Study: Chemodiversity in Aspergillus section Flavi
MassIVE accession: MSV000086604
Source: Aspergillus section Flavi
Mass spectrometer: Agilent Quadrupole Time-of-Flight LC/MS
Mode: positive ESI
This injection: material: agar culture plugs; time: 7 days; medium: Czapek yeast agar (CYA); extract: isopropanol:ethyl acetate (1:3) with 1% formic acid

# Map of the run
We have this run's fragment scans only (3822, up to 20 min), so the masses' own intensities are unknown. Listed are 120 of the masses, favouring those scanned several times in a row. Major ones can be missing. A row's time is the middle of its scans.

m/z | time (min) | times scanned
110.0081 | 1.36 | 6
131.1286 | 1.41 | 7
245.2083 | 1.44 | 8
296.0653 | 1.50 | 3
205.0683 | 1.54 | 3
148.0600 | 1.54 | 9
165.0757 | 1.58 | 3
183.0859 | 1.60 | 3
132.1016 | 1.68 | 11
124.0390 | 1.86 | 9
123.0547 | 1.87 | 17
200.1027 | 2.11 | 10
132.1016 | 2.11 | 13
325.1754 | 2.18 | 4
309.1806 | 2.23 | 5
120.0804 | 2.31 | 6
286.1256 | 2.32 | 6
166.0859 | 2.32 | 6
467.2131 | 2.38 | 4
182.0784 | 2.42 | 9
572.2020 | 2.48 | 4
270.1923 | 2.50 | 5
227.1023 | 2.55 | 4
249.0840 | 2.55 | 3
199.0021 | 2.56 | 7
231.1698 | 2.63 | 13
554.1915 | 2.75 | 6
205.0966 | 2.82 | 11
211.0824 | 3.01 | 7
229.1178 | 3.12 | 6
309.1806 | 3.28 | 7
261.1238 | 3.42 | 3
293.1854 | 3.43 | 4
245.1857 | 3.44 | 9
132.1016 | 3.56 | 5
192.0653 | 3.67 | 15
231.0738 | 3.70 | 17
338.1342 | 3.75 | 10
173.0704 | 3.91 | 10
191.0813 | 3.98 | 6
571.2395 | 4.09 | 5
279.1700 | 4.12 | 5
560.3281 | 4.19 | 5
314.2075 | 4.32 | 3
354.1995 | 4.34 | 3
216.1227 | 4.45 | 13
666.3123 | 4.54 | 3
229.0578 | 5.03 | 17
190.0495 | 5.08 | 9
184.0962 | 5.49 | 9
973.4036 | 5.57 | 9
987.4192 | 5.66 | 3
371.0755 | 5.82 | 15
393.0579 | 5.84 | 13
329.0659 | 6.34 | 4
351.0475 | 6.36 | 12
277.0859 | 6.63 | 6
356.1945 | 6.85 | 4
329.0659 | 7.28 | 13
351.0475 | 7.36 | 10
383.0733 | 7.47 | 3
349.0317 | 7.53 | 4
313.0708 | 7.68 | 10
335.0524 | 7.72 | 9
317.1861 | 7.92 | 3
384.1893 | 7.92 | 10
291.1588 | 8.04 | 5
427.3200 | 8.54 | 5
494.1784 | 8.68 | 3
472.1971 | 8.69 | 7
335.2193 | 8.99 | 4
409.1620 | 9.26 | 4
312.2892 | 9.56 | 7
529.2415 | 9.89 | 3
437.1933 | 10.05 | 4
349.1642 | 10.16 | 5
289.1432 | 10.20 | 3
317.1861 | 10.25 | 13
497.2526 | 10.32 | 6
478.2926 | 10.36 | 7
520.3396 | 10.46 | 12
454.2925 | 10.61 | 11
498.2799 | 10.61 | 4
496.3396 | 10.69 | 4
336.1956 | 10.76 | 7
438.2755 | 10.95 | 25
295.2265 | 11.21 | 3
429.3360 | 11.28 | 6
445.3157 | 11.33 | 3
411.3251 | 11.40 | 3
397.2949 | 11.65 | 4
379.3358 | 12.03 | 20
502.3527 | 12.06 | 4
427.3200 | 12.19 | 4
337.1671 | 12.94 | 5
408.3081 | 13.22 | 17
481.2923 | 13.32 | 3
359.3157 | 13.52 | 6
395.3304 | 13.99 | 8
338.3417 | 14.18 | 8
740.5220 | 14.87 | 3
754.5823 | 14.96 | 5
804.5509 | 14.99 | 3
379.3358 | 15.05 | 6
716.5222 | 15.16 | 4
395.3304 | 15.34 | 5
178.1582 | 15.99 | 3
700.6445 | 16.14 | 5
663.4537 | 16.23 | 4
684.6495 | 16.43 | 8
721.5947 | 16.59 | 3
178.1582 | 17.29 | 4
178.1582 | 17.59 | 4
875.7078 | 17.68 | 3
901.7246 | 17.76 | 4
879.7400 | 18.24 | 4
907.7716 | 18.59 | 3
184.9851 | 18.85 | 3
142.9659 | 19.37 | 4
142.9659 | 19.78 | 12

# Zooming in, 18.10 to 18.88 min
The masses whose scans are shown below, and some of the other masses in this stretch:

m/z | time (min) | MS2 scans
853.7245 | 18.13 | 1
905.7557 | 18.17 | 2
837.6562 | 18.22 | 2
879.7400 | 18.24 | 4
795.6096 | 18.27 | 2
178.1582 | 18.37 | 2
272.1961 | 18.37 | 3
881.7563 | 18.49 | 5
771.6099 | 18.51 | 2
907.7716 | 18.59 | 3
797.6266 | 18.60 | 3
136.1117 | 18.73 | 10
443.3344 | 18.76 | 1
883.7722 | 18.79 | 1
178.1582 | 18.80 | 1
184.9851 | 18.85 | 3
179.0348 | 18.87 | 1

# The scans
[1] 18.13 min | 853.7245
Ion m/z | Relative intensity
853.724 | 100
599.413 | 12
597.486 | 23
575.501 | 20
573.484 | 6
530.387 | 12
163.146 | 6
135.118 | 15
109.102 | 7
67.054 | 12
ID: Tentative composition C55H97O6+.

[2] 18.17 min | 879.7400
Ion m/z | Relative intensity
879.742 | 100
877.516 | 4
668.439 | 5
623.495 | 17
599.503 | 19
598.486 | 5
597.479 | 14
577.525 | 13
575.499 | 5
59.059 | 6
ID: Ion formula C55H100NaO6+; adduct and structure open. This scan alone may not settle the call.

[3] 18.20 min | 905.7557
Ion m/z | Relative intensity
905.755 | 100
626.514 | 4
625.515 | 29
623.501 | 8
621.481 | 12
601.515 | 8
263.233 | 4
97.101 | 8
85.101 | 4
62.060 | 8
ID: Likely formula C59H100O6 ([M+H]+, ion C59H101O6+).
Annotated peaks: 85.101 C6H13+; 97.101 C7H13+; 601.515 C39H69O4+; 623.501 C41H67O4+; 625.515 C41H69O4+; 905.755 precursor

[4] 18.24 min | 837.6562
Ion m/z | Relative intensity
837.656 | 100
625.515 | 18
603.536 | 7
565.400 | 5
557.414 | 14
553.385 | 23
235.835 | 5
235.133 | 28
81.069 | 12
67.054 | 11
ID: Fragments with one fitting formula: 81.069 C6H9+, 67.054 C5H7+.

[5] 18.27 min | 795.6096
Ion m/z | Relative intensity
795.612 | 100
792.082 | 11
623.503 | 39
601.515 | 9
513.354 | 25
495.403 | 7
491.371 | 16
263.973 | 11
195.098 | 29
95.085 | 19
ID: Tentative composition C48H84NaO7+.
Annotated peaks: 95.085 C7H11+; 195.098 C9H16NaO3+; 795.612 precursor

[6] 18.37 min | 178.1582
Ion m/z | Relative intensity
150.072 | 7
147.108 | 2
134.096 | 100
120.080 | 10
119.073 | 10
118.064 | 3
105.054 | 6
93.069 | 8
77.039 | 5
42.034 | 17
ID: Likely formula C12H19N ([M+H]+, ion C12H20N+).
Annotated peaks: 42.034 C2H4N+ (C10H16 lost); 77.039 C6H5+ (C6H15N lost); 93.069 C7H9+ (C5H11N lost); 120.080 C8H10N+ (C4H10 lost); 134.096 C9H12N+ (C3H8 lost)

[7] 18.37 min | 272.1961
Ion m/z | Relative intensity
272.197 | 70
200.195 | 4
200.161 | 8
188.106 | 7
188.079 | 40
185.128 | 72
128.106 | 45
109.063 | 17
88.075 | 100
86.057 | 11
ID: Tentative formulas, best first: C13H26N3O3+ 0.47. Fragments with one fitting formula: 88.075 C4H10NO+.

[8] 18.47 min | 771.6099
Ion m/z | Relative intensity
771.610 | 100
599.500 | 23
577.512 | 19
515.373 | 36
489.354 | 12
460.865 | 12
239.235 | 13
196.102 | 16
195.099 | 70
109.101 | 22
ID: Tentative composition C46H84NaO7+.
Annotated peaks: 109.101 C8H13+; 195.099 C9H16NaO3+; 771.610 precursor

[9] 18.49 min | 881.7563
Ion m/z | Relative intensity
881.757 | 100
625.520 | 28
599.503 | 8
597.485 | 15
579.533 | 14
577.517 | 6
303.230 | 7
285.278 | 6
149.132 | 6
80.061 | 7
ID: Likely formula C57H100O6 ([M+H]+, ion C57H101O6+). Likely class: Glycerolipids.
Annotated peaks: 149.132 C11H17+; 285.278 C18H37O2+; 303.230 C20H31O2+; 577.517 C37H69O4+; 579.533 C37H71O4+; 597.485 C39H65O4+; 599.503 C39H67O4+; 625.520 C41H69O4+; 881.757 precursor

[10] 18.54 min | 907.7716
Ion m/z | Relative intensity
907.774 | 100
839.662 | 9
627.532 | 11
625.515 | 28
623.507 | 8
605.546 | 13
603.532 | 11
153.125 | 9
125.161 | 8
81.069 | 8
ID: Tentative composition C59H103O6+.
Annotated peaks: 81.069 C6H9+; 603.532 C39H71O4+; 605.546 C39H73O4+; 625.515 C41H69O4+; 627.532 C41H71O4+; 907.774 precursor

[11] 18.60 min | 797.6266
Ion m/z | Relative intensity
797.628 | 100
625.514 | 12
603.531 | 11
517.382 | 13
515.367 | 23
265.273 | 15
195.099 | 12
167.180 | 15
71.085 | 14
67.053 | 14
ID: Likely formula C48H86O7 ([M+Na]+, ion C48H86NaO7+). Likely class: Glycerolipids. This scan alone may not settle the call.
Annotated peaks: 67.053 C5H7+; 71.085 C5H11+; 167.180 C12H23+; 195.099 C9H16NaO3+; 515.367 C30H52NaO5+; 625.514 C39H70NaO4+ (C9H16O3 lost); 797.628 precursor

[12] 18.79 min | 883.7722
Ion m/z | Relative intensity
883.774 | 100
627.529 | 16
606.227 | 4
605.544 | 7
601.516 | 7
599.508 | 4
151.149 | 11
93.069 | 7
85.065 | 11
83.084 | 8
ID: Tentative composition C55H104NaO6+.

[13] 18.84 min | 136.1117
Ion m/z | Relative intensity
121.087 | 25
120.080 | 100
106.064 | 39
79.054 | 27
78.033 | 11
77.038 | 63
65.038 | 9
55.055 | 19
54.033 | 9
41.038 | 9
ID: Ion formula C9H14N+; adduct and structure open. This scan alone may not settle the call.
Annotated peaks: 41.038 C3H5+ (C6H9N lost); 54.033 C3H4N+ (C6H10 lost); 55.055 C4H7+ (C5H7N lost); 65.038 C5H5+ (C4H9N lost); 77.038 C6H5+ (C3H9N lost); 78.033 C5H4N+ (C4H10 lost); 79.054 C6H7+ (C3H7N lost); 120.080 C8H10N+ (CH4 lost)

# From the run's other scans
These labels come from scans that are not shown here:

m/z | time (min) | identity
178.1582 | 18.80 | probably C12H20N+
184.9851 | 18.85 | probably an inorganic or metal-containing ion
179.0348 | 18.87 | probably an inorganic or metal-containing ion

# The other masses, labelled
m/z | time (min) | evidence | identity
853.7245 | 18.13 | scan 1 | tentatively C55H97O6+
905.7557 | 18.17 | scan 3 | probably C59H100O6 [M+H]+
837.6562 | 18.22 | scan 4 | unknown
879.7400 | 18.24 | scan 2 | probably C55H100NaO6+
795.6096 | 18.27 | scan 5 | tentatively C48H84NaO7+
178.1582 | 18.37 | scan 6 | probably C12H19N [M+H]+
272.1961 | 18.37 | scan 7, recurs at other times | unknown (perhaps background, or a peak's tail)
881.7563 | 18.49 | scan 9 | probably C57H100O6 [M+H]+
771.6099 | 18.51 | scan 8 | tentatively C46H84NaO7+
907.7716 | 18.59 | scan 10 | tentatively C59H103O6+
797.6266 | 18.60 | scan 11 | probably C48H86O7 [M+Na]+
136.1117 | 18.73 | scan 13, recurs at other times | probably C9H14N+ (perhaps background, or a peak's tail)
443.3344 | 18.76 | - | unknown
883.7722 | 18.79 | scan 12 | tentatively C55H104NaO6+